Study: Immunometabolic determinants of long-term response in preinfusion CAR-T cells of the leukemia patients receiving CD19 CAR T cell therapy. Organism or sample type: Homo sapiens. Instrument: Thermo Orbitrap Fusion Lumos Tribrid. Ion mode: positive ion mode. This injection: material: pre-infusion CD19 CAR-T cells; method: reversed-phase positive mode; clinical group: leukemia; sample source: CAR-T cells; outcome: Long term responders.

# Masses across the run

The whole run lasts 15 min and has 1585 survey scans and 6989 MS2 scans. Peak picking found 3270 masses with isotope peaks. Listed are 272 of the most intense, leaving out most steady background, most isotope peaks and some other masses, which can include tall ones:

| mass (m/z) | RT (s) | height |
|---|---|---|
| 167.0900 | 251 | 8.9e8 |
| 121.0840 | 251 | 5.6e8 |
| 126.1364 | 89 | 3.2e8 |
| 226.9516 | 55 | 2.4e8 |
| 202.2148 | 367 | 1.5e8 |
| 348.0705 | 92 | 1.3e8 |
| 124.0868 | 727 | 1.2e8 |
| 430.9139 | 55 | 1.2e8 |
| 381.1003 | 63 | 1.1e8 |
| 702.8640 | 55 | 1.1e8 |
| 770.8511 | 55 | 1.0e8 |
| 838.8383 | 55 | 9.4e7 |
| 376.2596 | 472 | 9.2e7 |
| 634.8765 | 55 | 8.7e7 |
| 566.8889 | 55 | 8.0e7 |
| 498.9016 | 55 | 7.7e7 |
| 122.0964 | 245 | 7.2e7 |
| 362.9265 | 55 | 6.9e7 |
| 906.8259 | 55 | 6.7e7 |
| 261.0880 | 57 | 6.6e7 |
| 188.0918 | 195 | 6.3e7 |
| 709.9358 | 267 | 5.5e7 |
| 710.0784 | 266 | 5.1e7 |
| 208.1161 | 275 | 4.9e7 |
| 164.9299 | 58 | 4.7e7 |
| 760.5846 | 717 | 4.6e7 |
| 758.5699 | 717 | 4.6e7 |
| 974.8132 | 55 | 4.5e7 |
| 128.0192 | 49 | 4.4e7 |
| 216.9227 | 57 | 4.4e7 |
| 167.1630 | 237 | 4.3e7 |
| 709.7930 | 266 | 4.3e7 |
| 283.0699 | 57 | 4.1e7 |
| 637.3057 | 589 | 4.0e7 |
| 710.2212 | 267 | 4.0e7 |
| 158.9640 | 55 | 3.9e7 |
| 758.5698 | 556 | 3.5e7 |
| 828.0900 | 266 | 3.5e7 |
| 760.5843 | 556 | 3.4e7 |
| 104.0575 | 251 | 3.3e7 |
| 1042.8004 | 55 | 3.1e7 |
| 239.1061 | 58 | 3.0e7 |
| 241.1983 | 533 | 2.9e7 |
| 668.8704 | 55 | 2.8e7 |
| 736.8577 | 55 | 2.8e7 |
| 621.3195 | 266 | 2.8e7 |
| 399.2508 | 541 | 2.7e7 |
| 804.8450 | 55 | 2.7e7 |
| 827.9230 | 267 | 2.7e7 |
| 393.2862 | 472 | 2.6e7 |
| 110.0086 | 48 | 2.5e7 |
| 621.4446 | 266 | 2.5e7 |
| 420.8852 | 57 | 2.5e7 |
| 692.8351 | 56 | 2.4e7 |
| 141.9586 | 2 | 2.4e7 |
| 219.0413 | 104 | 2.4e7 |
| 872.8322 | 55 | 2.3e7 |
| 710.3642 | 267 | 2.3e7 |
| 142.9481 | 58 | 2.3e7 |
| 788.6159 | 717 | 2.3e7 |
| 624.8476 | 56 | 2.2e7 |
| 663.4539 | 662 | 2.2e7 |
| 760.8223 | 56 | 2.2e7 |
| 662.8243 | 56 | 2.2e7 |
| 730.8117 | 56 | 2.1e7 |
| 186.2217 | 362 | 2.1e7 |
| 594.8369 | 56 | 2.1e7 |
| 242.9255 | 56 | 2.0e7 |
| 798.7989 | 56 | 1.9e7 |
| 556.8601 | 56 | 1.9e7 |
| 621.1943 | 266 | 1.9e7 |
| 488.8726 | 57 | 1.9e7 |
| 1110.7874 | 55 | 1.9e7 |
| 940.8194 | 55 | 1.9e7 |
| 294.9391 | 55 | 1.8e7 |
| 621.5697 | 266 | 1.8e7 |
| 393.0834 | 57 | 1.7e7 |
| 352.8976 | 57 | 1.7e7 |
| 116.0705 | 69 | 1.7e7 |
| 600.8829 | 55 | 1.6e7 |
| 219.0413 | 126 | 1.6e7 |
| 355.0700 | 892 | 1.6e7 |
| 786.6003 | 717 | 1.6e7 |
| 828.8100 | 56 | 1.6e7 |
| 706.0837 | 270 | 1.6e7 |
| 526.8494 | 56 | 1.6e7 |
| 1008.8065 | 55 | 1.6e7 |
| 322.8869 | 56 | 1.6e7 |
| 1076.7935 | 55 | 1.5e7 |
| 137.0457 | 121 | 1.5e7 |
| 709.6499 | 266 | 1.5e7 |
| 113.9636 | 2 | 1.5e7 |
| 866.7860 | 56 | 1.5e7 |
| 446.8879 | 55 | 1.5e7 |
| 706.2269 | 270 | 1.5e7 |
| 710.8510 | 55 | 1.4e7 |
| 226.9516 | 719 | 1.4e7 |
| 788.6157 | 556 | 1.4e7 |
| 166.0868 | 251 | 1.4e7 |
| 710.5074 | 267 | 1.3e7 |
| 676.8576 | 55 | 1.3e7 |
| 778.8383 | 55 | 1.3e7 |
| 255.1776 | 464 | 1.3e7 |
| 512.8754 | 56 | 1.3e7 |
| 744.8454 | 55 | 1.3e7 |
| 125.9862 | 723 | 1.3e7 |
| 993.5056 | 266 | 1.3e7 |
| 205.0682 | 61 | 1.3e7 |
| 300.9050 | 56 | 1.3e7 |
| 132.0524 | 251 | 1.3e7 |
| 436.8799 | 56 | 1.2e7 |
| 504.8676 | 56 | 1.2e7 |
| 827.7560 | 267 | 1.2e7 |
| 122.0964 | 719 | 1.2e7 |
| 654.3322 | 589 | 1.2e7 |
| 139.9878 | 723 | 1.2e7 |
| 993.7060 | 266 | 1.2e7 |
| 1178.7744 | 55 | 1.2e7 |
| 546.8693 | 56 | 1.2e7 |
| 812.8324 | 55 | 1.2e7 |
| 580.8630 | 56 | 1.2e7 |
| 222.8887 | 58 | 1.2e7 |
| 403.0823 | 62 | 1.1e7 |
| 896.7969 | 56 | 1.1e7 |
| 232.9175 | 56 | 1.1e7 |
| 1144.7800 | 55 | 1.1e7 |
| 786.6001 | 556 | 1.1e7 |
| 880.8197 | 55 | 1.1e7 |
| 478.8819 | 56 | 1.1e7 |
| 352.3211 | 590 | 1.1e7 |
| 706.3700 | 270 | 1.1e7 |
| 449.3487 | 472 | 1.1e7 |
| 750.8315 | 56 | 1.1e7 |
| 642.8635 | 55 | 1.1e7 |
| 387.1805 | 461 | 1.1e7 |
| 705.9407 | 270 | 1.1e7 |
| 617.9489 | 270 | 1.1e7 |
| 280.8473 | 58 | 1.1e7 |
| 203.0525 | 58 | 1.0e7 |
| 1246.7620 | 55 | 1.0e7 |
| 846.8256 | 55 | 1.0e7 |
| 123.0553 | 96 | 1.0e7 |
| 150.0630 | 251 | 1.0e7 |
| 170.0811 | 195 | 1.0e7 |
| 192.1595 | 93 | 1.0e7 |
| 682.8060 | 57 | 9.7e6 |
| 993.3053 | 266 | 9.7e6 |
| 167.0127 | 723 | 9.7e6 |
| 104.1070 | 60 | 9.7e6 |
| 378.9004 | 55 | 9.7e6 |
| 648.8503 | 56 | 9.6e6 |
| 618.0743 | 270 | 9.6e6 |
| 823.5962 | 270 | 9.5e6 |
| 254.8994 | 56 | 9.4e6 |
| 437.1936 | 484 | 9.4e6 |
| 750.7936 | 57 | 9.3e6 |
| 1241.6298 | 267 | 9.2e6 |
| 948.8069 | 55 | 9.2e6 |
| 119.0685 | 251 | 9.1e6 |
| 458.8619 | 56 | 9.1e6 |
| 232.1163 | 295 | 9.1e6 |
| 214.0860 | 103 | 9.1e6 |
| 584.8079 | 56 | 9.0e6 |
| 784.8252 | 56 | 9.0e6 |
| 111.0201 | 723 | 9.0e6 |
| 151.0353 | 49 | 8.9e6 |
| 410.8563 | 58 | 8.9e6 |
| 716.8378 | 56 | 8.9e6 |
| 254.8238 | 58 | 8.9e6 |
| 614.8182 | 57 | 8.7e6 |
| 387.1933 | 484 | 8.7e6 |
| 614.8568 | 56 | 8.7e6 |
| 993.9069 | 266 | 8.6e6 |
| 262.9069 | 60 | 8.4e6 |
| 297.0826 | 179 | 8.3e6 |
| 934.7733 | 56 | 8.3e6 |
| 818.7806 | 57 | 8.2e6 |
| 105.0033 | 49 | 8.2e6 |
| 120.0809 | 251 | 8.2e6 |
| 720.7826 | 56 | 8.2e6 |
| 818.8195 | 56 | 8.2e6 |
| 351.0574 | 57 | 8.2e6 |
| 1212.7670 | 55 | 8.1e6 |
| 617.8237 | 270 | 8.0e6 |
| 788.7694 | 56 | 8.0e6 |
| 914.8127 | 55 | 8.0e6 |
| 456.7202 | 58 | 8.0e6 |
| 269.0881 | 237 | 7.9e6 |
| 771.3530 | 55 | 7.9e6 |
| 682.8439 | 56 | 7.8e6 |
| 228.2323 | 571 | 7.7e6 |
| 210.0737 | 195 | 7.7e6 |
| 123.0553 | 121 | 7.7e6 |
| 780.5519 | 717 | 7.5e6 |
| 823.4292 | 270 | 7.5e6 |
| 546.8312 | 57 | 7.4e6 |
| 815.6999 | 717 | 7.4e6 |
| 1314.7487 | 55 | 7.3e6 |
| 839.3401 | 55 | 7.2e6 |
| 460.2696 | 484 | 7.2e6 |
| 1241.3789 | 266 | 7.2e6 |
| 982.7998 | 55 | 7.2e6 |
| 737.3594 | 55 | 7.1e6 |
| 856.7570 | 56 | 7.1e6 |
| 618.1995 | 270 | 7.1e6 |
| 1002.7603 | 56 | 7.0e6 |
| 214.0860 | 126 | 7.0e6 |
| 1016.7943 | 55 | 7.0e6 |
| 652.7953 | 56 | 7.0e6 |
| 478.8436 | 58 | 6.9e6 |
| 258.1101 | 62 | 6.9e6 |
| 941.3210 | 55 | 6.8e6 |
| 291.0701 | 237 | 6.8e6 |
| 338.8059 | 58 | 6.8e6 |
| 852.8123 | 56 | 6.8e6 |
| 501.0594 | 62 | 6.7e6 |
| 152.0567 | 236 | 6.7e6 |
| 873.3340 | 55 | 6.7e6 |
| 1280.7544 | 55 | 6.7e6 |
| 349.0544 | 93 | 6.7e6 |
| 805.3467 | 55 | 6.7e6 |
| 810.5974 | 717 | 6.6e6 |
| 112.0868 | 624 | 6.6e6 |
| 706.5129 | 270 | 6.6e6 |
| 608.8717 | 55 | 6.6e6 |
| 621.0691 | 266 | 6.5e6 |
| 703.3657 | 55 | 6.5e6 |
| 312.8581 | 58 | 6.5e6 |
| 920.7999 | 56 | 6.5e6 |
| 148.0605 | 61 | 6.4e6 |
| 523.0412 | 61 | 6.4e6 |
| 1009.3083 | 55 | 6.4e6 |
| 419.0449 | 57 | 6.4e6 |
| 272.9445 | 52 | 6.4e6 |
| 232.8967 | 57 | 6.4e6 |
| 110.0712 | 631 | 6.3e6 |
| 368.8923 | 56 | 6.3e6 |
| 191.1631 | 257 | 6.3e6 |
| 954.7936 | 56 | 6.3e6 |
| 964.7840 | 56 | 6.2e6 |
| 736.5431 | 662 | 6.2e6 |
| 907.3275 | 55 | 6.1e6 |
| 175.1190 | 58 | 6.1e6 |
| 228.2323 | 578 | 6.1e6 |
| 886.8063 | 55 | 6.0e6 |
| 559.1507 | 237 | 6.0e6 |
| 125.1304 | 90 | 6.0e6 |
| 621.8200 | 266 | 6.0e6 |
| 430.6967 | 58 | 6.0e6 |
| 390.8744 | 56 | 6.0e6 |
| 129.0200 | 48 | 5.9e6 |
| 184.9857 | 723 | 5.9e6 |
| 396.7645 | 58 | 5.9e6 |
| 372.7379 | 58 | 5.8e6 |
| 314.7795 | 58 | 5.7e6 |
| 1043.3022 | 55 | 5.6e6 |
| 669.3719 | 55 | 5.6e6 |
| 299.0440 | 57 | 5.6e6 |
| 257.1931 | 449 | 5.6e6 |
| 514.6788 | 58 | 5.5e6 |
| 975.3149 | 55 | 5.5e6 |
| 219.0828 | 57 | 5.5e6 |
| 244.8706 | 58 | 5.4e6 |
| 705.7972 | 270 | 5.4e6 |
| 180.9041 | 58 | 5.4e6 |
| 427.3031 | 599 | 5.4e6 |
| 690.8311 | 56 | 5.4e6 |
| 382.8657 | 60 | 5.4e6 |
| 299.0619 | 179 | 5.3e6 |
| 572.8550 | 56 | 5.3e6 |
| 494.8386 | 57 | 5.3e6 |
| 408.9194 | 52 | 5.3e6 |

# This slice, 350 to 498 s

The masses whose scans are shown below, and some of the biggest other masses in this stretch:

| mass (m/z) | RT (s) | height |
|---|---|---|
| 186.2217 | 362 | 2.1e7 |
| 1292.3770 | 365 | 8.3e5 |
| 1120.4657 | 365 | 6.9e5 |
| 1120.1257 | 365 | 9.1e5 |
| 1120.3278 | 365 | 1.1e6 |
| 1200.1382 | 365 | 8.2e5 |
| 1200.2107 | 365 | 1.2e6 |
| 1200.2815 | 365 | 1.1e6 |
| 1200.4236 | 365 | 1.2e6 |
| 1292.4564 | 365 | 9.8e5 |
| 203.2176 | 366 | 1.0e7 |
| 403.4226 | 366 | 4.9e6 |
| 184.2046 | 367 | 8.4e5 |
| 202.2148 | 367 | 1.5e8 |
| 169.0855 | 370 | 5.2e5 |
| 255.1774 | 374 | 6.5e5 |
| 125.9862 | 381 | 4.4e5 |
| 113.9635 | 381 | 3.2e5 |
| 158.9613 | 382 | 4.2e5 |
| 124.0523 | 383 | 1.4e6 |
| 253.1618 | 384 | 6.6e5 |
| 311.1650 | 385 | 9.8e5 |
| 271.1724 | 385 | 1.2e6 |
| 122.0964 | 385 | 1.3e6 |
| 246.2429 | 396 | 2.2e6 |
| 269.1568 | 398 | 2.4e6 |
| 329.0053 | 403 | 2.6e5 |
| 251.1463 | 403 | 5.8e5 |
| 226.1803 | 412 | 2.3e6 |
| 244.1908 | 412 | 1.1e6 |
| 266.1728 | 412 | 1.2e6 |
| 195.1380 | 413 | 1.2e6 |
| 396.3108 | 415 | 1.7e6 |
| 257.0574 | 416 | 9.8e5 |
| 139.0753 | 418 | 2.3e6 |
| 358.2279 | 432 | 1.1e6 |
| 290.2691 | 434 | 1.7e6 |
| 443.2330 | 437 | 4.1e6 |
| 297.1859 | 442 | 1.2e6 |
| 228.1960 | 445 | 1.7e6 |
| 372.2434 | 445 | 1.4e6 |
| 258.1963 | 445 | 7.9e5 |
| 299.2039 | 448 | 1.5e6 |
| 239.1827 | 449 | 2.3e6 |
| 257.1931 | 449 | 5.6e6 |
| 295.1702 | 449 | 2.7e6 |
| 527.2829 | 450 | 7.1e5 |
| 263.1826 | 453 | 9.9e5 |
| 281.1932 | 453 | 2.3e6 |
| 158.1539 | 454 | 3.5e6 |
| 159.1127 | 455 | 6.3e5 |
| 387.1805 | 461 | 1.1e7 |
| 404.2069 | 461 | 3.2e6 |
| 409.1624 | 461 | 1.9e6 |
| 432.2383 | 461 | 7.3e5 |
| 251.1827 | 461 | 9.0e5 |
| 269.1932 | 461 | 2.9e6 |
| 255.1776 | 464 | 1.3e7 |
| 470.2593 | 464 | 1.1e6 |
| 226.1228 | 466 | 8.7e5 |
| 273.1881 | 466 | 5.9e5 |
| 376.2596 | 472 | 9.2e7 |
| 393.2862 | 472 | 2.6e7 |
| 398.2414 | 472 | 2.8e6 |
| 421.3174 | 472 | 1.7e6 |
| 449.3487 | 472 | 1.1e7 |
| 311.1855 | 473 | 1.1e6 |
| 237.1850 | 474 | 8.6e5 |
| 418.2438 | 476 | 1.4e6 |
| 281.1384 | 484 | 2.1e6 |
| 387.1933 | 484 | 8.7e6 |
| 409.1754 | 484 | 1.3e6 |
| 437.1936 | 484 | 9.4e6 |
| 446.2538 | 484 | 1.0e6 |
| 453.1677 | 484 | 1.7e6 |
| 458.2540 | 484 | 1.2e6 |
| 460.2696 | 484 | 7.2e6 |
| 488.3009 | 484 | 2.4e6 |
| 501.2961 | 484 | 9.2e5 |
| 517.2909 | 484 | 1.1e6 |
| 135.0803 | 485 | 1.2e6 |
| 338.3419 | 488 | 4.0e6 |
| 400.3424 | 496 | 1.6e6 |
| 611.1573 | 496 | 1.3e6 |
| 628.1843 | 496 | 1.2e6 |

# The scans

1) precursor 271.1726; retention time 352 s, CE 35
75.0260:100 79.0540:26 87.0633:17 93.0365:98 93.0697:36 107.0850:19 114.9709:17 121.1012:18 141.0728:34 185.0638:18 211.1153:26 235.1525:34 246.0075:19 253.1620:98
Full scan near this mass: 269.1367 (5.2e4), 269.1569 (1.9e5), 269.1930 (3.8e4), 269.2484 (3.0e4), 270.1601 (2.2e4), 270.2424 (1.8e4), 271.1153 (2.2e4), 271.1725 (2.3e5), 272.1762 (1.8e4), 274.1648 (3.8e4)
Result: Formula only (level 4): ion C15H27O2S+; adduct uncertain.
Peaks:
75.0260 = C3H7S+
79.0540 = C6H7+
93.0365 = C3H9OS+
93.0697 = C7H9+
107.0850 = C8H11+
121.1012 = C9H13+
141.0728 = C8H13S+
185.0638 = C9H13O2S+ loss of C6H14
211.1153 = C12H19OS+ loss of C3H8O
253.1620 = C15H25OS+ loss of H2O

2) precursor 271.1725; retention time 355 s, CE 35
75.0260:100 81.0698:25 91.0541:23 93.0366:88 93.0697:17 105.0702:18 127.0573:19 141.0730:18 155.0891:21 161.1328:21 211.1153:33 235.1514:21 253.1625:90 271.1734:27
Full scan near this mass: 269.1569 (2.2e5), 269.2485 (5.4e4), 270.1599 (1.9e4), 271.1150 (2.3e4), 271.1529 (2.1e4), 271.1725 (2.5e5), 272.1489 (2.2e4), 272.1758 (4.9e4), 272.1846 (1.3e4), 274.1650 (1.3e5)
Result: Level 4: C15H27O2S+.
Peaks:
75.0260 = C3H7S+
81.0698 = C6H9+
91.0541 = C7H7+
93.0366 = C3H9OS+
93.0697 = C7H9+
105.0702 = C8H9+
127.0573 = C7H11S+
141.0730 = C8H13S+
155.0891 = C9H15S+
161.1328 = C12H17+
211.1153 = C12H19OS+ loss of C3H8O
235.1514 = C15H23S+ loss of 2 H2O
253.1625 = C15H25OS+ loss of H2O
271.1734 = C15H27O2S+ (precursor)

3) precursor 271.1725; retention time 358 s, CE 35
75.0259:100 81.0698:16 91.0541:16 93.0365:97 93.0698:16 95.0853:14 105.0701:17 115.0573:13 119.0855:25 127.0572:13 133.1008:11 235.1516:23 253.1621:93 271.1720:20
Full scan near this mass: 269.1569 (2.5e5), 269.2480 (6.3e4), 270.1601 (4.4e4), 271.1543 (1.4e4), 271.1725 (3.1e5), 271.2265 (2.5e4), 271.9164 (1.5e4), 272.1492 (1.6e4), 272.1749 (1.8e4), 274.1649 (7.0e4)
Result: Formula only (level 4): ion C15H27O2S+; adduct uncertain.
Peaks:
75.0259 = C3H7S+
81.0698 = C6H9+
91.0541 = C7H7+
93.0365 = C3H9OS+
93.0698 = C7H9+
95.0853 = C7H11+
105.0701 = C8H9+
115.0573 = C6H11S+
119.0855 = C9H11+
127.0572 = C7H11S+
133.1008 = C10H13+
235.1516 = C15H23S+ loss of 2 H2O
253.1621 = C15H25OS+ loss of H2O
271.1720 = C15H27O2S+ (precursor)

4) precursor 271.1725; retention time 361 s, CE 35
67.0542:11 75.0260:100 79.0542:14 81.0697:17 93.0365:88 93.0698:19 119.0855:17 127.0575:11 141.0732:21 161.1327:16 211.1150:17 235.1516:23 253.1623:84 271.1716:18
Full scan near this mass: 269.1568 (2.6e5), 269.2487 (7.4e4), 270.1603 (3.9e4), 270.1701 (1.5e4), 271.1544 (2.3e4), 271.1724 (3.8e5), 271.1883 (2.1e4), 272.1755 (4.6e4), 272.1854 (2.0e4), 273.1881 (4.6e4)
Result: Precursor ion composition C15H27O2S+; no structure assigned.
Peaks:
67.0542 = C5H7+
75.0260 = C3H7S+
79.0542 = C6H7+
81.0697 = C6H9+
93.0365 = C3H9OS+
93.0698 = C7H9+
119.0855 = C9H11+
127.0575 = C7H11S+
141.0732 = C8H13S+
161.1327 = C12H17+
211.1150 = C12H19OS+ loss of C3H8O
235.1516 = C15H23S+ loss of 2 H2O
253.1623 = C15H25OS+ loss of H2O
271.1716 = C15H27O2S+ (precursor)

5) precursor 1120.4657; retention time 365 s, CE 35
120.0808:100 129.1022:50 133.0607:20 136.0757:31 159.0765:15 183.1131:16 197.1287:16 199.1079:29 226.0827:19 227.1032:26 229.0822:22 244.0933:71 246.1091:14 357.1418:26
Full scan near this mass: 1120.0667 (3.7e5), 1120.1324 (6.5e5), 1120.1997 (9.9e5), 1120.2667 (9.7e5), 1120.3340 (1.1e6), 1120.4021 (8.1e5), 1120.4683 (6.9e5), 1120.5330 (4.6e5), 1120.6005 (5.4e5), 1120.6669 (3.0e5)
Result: Small ions: 159.0765 C6H11N2O3+, 136.0757 C8H10NO+, 129.1022 C6H13N2O+, 120.0808 C8H10N+. Often a marker: 136.0757 (tyrosine immonium), 120.0808 (phenylalanine immonium); isomers are possible. Formula: undetermined. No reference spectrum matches. The spectrum may be mixed.

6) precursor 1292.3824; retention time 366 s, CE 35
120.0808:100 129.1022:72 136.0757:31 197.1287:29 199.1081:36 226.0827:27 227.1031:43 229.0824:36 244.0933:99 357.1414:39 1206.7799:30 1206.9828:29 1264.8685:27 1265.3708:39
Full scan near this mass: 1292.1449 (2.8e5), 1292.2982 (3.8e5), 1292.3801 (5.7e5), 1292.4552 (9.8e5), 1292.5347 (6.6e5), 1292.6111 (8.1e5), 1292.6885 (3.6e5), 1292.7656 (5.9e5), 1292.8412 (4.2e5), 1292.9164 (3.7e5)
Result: Mass differences fit HCN to 1265.3708. Small ions: 136.0757 C8H10NO+, 129.1022 C6H13N2O+, 120.0808 C8H10N+. Often a marker: 136.0757 (tyrosine immonium), 120.0808 (phenylalanine immonium); isomers are possible. Formula: undetermined. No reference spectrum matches. The spectrum may be mixed.

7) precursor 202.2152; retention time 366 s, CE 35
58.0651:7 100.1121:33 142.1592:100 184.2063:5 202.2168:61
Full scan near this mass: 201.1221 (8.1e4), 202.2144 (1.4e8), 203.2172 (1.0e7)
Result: Small ions: 142.1592 C9H20N+, 100.1121 C6H14N+, 58.0651 C3H8N+. Formula: undetermined. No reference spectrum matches.

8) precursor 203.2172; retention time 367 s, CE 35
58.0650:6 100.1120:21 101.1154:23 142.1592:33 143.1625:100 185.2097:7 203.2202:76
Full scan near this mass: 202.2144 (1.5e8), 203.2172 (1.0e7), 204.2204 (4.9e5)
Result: Formula: undetermined. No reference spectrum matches.

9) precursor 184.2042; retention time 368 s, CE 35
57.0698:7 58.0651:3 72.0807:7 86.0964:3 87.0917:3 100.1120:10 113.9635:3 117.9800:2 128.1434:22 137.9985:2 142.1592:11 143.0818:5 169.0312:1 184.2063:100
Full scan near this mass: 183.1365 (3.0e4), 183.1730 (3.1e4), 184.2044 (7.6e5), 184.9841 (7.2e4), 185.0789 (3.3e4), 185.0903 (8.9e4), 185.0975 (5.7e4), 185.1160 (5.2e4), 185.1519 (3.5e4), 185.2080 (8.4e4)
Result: Ion C12H26N+, likely [M+H]+ of C12H25N; structure open. Estimated probability 0.87.
Peaks:
57.0698 = C4H9+
58.0651 = C3H8N+
72.0807 = C4H10N+
86.0964 = C5H12N+ loss of C7H14
100.1120 = C6H14N+ loss of C6H12
128.1434 = C8H18N+ loss of C4H8
142.1592 = C9H20N+ loss of C3H6
184.2063 = C12H26N+ (precursor)

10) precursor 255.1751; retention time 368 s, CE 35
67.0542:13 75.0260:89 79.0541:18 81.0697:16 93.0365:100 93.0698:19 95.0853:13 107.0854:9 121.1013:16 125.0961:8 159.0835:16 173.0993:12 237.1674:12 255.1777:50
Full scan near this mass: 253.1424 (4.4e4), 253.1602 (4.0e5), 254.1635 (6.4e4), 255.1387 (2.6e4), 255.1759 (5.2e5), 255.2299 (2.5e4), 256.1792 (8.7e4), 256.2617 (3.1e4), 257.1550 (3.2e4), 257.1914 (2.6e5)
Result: Small ions: 125.0961 C8H13O+, 121.1013 C9H13+, 107.0854 C8H11+, 95.0853 C7H11+, 93.0698 C7H9+, 81.0697 C6H9+, 79.0541 C6H7+, 67.0542 C5H7+. Formula: undetermined. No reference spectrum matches.

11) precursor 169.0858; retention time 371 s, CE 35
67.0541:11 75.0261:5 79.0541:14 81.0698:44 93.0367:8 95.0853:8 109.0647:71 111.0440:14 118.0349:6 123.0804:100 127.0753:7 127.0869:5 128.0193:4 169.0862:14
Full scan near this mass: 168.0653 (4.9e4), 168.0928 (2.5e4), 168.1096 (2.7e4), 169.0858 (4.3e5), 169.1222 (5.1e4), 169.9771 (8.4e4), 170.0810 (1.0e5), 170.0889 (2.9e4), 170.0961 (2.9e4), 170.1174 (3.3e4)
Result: Ion C9H13O3+, likely [M+H]+ of C9H12O3; structure open. Estimated probability 0.80.
Candidates for C9H12O3 [M+H]+, with the chance of each:
3-methyl-2-(3-oxobutyl)-2H-furan-5-one, CC(=O)CCC1OC(=O)C=C1C (15%)
3,5-dimethyl-5-(2-oxopropyl)furan-2-one, CC(=O)CC1(C)C=C(C)C(=O)O1 (14%)
CC(=O)CCC1=C(C)COC1=O (in silico) (5%)
not listed (66%)
Peaks:
67.0541 = C5H7+
79.0541 = C6H7+ loss of C3H6O3
81.0698 = C6H9+ loss of C3H4O3
95.0853 = C7H11+ loss of C2H2O3
109.0647 = C7H9O+ loss of C2H4O2
111.0440 = C6H7O2+ loss of C3H6O
123.0804 = C8H11O+ loss of CH2O2
127.0753 = C7H11O2+ loss of C2H2O
169.0862 = C9H13O3+ (precursor)

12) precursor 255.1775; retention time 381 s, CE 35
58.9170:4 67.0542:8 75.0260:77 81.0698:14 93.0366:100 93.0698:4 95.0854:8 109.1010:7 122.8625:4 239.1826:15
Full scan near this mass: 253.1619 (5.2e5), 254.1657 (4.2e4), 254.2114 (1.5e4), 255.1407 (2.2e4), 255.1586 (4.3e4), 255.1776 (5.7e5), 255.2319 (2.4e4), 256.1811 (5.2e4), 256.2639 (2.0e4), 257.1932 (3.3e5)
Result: Candidate ion formulas, none certain: C15H27OS+, score 0.88. Under C15H27OS+: peaks explained: 109.1010 C8H13+, 95.0854 C7H11+, 93.0698 C7H9+, 93.0366 C3H9OS+, 81.0698 C6H9+, 75.0260 C3H7S+, 67.0542 C5H7+. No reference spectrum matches.

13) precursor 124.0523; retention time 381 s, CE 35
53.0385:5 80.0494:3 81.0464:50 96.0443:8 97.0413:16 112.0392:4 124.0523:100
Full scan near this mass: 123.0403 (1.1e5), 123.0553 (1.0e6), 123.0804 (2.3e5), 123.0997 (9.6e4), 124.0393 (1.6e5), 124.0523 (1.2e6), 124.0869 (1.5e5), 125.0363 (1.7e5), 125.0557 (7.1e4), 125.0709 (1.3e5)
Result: Ion formula C5H11KN+; adduct and structure open. Another ion of the same compound would help confirm this.

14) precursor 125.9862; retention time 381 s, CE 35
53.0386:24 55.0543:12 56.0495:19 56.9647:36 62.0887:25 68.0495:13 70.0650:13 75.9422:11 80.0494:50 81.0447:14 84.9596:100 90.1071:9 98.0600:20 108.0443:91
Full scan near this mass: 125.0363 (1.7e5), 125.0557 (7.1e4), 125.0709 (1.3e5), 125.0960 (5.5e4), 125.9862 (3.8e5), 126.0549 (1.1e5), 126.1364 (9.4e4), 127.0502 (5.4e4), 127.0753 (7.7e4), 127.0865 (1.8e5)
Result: Formula: undetermined. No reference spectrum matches.

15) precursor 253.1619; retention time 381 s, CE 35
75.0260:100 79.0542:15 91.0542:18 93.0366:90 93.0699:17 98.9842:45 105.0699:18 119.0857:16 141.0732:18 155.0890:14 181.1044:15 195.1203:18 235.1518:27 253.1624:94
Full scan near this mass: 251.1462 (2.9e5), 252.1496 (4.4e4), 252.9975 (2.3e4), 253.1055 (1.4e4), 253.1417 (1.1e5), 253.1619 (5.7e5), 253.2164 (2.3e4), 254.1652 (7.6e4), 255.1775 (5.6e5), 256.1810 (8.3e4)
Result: This mass peaks at the same time as that of scan 1, which has this ion among its fragments, so it may be a piece broken off in the ion source. Without that clue: Mass differences fit H2O to 235.1518. Small ions: 119.0857 C9H11+, 105.0699 C8H9+, 93.0699 C7H9+, 91.0542 C7H7+, 79.0542 C6H7+. Often a marker: 91.0542 (benzyl or tropylium); isomers are possible. Formula: undetermined. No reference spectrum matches.

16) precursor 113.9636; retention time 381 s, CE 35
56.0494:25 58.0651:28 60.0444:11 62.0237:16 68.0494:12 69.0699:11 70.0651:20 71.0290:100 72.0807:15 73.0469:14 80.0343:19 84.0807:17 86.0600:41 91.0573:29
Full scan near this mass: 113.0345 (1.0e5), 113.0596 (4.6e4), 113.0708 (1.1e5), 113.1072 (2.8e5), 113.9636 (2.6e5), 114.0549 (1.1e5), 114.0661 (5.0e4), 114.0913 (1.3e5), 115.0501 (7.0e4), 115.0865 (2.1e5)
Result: Formula: undetermined. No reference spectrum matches. The spectrum may be mixed.

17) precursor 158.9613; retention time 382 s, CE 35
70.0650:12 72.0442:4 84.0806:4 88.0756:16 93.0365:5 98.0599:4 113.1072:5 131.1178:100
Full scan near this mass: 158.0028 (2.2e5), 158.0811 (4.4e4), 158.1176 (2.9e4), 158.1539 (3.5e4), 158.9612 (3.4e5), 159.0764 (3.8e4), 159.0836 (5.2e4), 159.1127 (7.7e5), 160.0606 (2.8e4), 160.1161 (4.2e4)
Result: Likely iron adduct ion: FeC3H5NO3+. This scan alone may not settle the call. Estimated probability 0.95. The spectrum may be mixed.

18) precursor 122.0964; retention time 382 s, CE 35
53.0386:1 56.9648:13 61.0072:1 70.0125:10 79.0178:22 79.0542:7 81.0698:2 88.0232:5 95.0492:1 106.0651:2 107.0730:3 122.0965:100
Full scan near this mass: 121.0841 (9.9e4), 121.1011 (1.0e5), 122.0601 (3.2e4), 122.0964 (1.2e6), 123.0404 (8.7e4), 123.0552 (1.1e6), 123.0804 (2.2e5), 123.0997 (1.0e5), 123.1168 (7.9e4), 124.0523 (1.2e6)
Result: Ion C8H12N+, likely [M+H]+ of C8H11N; structure open.

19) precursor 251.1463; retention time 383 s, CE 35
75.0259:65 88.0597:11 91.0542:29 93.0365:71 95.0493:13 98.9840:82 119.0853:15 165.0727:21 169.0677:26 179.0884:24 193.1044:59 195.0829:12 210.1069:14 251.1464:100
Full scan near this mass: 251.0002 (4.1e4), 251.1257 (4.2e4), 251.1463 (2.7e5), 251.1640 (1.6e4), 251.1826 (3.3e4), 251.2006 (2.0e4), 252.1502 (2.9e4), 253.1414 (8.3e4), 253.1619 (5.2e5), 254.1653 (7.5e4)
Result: Mass differences fit C4H8 to 195.0829. Small ions: 119.0853 C9H11+, 95.0493 C6H7O+, 91.0542 C7H7+. Often a marker: 91.0542 (benzyl or tropylium); isomers are possible. Formula: undetermined. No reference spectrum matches.

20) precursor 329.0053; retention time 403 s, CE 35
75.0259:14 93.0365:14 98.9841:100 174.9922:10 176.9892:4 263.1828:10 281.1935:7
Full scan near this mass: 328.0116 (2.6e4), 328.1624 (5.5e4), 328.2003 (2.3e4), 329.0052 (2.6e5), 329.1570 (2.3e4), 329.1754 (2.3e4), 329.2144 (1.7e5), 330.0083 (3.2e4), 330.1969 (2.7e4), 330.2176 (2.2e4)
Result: Ion formula probably C9H19Cl3O4P+. What was isolated is the M+2 isotope of that ion. Estimated probability 0.73.

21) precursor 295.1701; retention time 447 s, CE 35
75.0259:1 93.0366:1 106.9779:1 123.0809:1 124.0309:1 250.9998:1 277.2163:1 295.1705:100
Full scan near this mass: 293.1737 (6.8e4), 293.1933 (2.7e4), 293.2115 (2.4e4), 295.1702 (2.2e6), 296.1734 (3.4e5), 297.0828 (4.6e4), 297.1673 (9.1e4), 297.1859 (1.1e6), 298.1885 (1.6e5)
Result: Reads as siloxane background ion. This scan alone may not settle the call. Estimated probability 0.93.

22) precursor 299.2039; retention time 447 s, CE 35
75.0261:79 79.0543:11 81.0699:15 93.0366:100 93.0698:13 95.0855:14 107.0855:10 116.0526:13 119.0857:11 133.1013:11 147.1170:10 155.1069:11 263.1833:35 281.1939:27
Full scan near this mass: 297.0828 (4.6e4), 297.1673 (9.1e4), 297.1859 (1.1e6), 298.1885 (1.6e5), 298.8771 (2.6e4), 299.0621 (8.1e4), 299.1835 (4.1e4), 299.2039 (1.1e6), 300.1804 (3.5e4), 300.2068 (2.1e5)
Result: Ion formula probably C17H31O2S+. Estimated probability 0.51.
Peaks:
75.0261 = C3H7S+
79.0543 = C6H7+
81.0699 = C6H9+
93.0366 = C3H9OS+
93.0698 = C7H9+
95.0855 = C7H11+
107.0855 = C8H11+
119.0857 = C9H11+
133.1013 = C10H13+
147.1170 = C11H15+
155.1069 = C9H15O2+
263.1833 = C17H27S+ loss of 2 H2O
281.1939 = C17H29OS+ loss of H2O

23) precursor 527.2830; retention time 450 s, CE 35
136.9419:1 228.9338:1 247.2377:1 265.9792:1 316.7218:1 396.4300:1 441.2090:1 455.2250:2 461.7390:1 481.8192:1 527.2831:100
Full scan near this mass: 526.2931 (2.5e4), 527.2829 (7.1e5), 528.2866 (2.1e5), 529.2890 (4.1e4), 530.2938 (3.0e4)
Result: Ion formula C25H44NaO10+; adduct and structure open. This scan alone may not settle the call.

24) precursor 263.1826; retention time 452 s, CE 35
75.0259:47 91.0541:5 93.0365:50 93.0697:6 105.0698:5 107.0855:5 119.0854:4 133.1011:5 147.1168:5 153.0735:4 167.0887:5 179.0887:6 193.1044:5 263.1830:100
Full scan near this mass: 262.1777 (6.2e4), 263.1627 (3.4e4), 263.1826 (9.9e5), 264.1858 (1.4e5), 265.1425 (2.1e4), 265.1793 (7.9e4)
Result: Elutes with scan 22, and the two masses fit one molecule, C17H30O2S, as [M+H]+ there and [M+H-2H2O]+ here. From this scan alone: Small ions: 147.1168 C11H15+, 133.1011 C10H13+, 119.0854 C9H11+, 107.0855 C8H11+, 105.0698 C8H9+, 93.0697 C7H9+, 91.0541 C7H7+. Formula: undetermined. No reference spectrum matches.

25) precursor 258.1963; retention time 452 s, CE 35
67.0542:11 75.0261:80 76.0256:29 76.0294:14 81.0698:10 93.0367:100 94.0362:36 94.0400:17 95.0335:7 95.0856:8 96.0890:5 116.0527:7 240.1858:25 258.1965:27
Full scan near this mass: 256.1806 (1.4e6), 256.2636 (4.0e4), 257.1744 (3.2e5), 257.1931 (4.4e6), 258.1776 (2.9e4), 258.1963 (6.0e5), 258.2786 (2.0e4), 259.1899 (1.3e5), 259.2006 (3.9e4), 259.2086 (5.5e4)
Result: Mass differences fit H2O to 240.1858. Small ions: 95.0856 C7H11+, 81.0698 C6H9+, 67.0542 C5H7+. Formula: undetermined. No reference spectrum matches.

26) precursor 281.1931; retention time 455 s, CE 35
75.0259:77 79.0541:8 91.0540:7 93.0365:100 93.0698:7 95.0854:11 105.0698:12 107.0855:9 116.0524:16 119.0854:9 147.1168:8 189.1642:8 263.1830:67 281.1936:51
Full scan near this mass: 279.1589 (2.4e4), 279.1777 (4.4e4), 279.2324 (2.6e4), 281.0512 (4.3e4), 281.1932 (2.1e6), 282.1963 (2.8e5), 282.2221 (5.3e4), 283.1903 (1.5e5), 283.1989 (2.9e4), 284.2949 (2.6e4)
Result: Appears at about the same time as scan 22, and together they fit one molecule, C17H30O2S, as [M+H]+ there and [M+H-H2O]+ here. Without that clue: Mass differences fit H2O to 263.1830. Small ions: 147.1168 C11H15+, 119.0854 C9H11+, 107.0855 C8H11+, 105.0698 C8H9+, 95.0854 C7H11+, 93.0698 C7H9+, 91.0540 C7H7+, 79.0541 C6H7+. Candidate ion formulas, none certain: C17H29OS+, score 0.49. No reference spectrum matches.

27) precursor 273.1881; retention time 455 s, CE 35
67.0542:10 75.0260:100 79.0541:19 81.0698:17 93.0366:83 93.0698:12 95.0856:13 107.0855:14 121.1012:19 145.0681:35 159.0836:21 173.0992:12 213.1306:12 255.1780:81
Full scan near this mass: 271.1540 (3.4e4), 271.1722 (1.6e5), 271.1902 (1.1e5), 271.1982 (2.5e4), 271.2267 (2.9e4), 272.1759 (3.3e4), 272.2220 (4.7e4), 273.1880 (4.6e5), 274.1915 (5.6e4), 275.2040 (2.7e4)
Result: Mass differences fit H2O to 255.1780. Candidate ion formulas, none certain: C15H29O2S+, score 0.90. Under C15H29O2S+: fragments: 255.1780 C15H27OS+, 213.1306 C12H21OS+, 173.0992 C9H17OS+, 159.0836 C8H15OS+, 145.0681 C7H13OS+, 121.1012 C9H13+, 107.0855 C8H11+, 95.0856 C7H11+, 93.0698 C7H9+, 93.0366 C3H9OS+, 81.0698 C6H9+, 79.0541 C6H7+, 75.0260 C3H7S+, 67.0542 C5H7+. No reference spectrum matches.

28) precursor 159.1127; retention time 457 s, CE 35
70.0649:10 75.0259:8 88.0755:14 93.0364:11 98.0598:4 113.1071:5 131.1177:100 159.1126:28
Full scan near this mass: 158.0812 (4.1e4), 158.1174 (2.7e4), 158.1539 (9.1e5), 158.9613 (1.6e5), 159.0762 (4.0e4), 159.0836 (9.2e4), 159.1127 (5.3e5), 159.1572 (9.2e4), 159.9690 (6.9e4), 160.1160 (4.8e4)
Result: Likely 4-(2-hydroxyethyl)piperazine-1-carbaldehyde, O=CN1CCN(CCO)CC1 (C7H14N2O2, [M+H]+). Estimated probability 0.72. Likely class: Diazinanes.
Candidates for C7H14N2O2 [M+H]+, with the chance of each:
4-(2-hydroxyethyl)piperazine-1-carbaldehyde, O=CN1CCN(CCO)CC1 (72%)
1-(2-hydroxyethyl)-3-methylpiperazin-2-one, CC1NCCN(CCO)C1=O (3%)
not listed (25%)
Peaks:
70.0649 = C4H8N+ loss of C3H7NO2
88.0755 = C4H10NO+ loss of C3H5NO
98.0598 = C5H8NO+ loss of C2H7NO
113.1071 = C6H13N2+ loss of CH2O2
131.1177 = C6H15N2O+ loss of CO
159.1126 = C7H15N2O2+ (precursor)

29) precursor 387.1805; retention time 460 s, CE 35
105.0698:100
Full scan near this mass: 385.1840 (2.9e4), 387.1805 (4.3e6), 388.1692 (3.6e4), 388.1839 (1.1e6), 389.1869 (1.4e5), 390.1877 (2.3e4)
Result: Tentatively Cc1ccc(C2OC3COC(c4ccc(C)cc4)OC3C(C(O)CO)O2)cc1 (C22H26O6, [M+H]+). Estimated probability 0.66.
Candidates for C22H26O6 [M+H]+, with the chance of each:
Cc1ccc(C2OC3COC(c4ccc(C)cc4)OC3C(C(O)CO)O2)cc1 (66%)
Cc1ccccc1C1OC2COC(c3ccccc3C)OC2C(C(O)CO)O1 (3%)
not listed (31%)
Peaks:
105.0698 = C8H9+

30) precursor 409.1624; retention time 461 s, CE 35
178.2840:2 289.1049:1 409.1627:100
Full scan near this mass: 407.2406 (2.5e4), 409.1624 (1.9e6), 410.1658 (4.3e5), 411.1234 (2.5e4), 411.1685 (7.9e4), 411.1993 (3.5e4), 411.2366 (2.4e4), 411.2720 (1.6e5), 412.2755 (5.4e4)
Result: Elutes with scan 29, and the two masses fit one molecule, C22H26O6, as [M+H]+ there and [M+Na]+ here. That would make the ion C22H26NaO6+.

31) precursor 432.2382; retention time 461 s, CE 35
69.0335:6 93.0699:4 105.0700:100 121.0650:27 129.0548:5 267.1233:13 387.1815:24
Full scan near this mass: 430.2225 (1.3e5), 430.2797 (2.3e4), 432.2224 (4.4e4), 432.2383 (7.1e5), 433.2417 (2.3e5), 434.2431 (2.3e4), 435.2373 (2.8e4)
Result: Ion formula probably C24H34NO6+. Estimated probability 0.85.
Peaks:
69.0335 = C4H5O+
93.0699 = C7H9+
105.0700 = C8H9+
121.0650 = C8H9O+
129.0548 = C6H9O3+
267.1233 = C14H19O5+

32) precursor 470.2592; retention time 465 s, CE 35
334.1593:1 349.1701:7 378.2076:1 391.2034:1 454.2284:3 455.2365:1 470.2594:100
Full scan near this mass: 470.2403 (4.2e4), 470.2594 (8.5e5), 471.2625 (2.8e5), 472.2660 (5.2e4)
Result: Tentatively victoria blue B, CN(C)c1ccc(C(=C2C=CC(=[N+](C)C)C=C2)c2ccc(Nc3ccccc3)c3ccccc23)cc1 or a related isomer (C33H32N3, [M]+). Estimated probability 0.51.
Candidates for C33H32N3 [M]+, with the chance of each:
victoria blue B, CN(C)c1ccc(C(=C2C=CC(=[N+](C)C)C=C2)c2ccc(Nc3ccccc3)c3ccccc23)cc1 (34%)
not listed (66%)
Peaks:
334.1593 = C25H20N+
349.1701 = C25H21N2+
454.2284 = C32H28N3+ loss of CH4
455.2365 = C32H29N3+•
470.2594 = C33H32N3+ (precursor)

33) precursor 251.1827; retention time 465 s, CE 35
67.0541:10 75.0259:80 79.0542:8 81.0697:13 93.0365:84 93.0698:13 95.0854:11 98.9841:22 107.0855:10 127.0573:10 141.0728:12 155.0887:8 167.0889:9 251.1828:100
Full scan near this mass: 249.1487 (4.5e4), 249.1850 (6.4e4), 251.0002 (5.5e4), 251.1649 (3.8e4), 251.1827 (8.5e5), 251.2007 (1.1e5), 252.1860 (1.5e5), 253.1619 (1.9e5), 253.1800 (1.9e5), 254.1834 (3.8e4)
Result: Small ions: 107.0855 C8H11+, 95.0854 C7H11+, 93.0698 C7H9+, 81.0697 C6H9+, 79.0542 C6H7+, 67.0541 C5H7+. Formula: undetermined. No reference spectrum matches.

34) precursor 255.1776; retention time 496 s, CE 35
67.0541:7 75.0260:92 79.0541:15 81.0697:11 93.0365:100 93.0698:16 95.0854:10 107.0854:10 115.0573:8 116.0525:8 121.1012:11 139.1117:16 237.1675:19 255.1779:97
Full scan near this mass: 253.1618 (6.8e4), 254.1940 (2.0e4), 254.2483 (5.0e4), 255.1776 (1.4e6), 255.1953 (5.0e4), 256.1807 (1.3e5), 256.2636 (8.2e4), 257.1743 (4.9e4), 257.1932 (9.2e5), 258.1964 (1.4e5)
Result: Mass differences fit H2O to 237.1675. Candidate ion formulas, none certain: C15H27OS+, score 0.90. Under C15H27OS+: assigned ions: 237.1675 C15H25S+, 139.1117 C9H15O+, 121.1012 C9H13+, 115.0573 C6H11S+, 107.0854 C8H11+, 95.0854 C7H11+, 93.0698 C7H9+, 93.0365 C3H9OS+, 81.0697 C6H9+, 79.0541 C6H7+, 75.0260 C3H7S+, 67.0541 C5H7+. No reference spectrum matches.

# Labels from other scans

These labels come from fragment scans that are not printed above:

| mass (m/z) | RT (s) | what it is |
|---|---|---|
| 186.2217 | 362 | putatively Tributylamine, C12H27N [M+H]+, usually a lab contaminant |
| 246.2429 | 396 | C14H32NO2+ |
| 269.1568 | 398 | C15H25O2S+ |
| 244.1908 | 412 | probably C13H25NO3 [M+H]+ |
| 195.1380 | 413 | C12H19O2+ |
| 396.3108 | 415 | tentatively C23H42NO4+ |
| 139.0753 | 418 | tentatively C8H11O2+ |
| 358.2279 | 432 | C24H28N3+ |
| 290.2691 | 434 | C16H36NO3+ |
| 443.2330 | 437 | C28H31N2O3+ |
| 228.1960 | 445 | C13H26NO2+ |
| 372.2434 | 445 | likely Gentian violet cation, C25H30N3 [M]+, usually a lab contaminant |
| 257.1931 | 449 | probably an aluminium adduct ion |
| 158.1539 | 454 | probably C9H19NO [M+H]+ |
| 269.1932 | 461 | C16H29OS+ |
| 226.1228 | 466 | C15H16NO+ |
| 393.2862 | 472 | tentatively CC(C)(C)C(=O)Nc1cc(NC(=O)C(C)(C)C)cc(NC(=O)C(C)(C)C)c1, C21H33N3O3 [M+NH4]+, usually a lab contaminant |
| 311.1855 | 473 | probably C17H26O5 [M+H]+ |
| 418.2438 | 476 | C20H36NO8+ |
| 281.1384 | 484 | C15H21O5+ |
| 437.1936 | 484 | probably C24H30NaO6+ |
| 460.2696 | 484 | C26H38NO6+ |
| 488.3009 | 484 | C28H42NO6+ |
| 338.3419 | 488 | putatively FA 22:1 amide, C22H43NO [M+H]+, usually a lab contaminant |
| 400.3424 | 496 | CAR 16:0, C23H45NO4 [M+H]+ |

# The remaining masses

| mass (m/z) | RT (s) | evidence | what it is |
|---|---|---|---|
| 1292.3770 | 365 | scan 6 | no label |
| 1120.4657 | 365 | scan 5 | no label |
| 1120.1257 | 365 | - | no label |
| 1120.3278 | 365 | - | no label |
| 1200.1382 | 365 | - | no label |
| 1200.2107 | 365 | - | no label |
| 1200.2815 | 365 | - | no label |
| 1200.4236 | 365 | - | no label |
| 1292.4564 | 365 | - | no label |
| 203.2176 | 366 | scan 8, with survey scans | probably an isotope peak of 202.2148 |
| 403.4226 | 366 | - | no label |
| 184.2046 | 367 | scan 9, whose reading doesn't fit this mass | no label |
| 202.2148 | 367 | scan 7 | no label |
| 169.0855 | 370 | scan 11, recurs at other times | probably C9H12O3 [M+H]+ (perhaps background, or a peak's tail) |
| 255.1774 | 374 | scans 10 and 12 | no label |
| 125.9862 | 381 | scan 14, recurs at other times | no label (perhaps background, or a peak's tail) |
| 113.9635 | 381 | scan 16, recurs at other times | no label (perhaps background, or a peak's tail) |
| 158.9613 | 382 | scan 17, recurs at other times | probably an iron adduct ion (perhaps background, or a peak's tail) |
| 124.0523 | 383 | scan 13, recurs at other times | probably C5H11KN+ (perhaps background, or a peak's tail) |
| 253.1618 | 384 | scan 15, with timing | probably an in-source fragment of the molecule that gives 271.1724 (C15H27O2S+) |
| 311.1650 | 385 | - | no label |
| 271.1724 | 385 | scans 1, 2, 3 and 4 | C15H27O2S+ |
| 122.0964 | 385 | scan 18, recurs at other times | probably C8H11N [M+H]+ (perhaps background, or a peak's tail) |
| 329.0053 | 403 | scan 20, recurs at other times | perhaps an isotope peak of C9H19Cl3O4P+ (perhaps background, or a peak's tail) |
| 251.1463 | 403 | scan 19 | no label |
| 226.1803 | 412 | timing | probably [M+H-H2O]+ of the molecule that gives 244.1908 (C13H25NO3) |
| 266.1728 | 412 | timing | probably [M+Na]+ of the molecule that gives 244.1908 (C13H25NO3) |
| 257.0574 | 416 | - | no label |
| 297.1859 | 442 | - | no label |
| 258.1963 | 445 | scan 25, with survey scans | probably an isotope peak of 257.1931 |
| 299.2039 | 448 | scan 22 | tentatively C17H31O2S+, which with 281.1932 and 263.1826 fits [M+H]+ of C17H30O2S |
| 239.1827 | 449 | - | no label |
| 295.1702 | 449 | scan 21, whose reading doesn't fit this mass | no label |
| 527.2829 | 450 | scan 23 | probably C25H44NaO10+ |
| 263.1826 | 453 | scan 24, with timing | probably [M+H-2H2O]+ of the molecule that gives 299.2039 (tentatively C17H30O2S) |
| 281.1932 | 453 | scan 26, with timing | probably [M+H-H2O]+ of the molecule that gives 299.2039 (tentatively C17H30O2S) |
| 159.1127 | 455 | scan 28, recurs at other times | likely 4-(2-hydroxyethyl)piperazine-1-carbaldehyde, C7H14N2O2 [M+H]+, usually a lab contaminant (perhaps background, or a peak's tail) |
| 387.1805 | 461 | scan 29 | tentatively Cc1ccc(C2OC3COC(c4ccc(C)cc4)OC3C(C(O)CO)O2)cc1, C22H26O6 [M+H]+ |
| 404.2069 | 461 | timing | probably [M+NH4]+ of the molecule that gives 387.1805 (C22H26O6) |
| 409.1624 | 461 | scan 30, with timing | probably [M+Na]+ of the molecule that gives 387.1805 (C22H26O6) |
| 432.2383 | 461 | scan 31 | tentatively C24H34NO6+ |
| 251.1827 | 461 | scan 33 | no label |
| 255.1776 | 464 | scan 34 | no label |
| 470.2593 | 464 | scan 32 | tentatively victoria blue B or an isomer, C33H32N3 [M]+ |
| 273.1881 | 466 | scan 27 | no label |
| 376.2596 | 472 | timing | probably [M+H]+ of the molecule that gives 393.2862 (C21H33N3O3), usually a lab contaminant |
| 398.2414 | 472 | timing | probably [M+Na]+ of the molecule that gives 393.2862 (C21H33N3O3), usually a lab contaminant |
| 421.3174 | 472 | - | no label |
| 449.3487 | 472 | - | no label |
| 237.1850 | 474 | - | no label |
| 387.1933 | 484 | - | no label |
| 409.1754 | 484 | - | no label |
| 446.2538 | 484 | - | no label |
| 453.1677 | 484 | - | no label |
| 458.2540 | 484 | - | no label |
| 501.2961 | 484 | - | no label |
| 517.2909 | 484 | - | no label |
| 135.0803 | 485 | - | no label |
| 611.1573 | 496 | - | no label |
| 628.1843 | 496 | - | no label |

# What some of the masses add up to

- At 412 s, 3 masses probably come from one molecule, C13H25NO3: 244.1908 [M+H]+, 266.1728 [M+Na]+ and 226.1803 [M+H-H2O]+.
- At 448 s, 3 masses probably come from one molecule, C17H30O2S: 299.2039 [M+H]+, 281.1932 [M+H-H2O]+ and 263.1826 [M+H-2H2O]+.
- At 461 s, 3 masses probably come from one molecule, tentatively Cc1ccc(C2OC3COC(c4ccc(C)cc4)OC3C(C(O)CO)O2)cc1 (C22H26O6): 387.1805 [M+H]+, 409.1624 [M+Na]+ and 404.2069 [M+NH4]+.
- At 472 s, 3 masses probably come from one molecule, tentatively CC(C)(C)C(=O)Nc1cc(NC(=O)C(C)(C)C)cc(NC(=O)C(C)(C)C)c1 (C21H33N3O3), usually a lab contaminant: 393.2862 [M+NH4]+, 376.2596 [M+H]+ and 398.2414 [M+Na]+.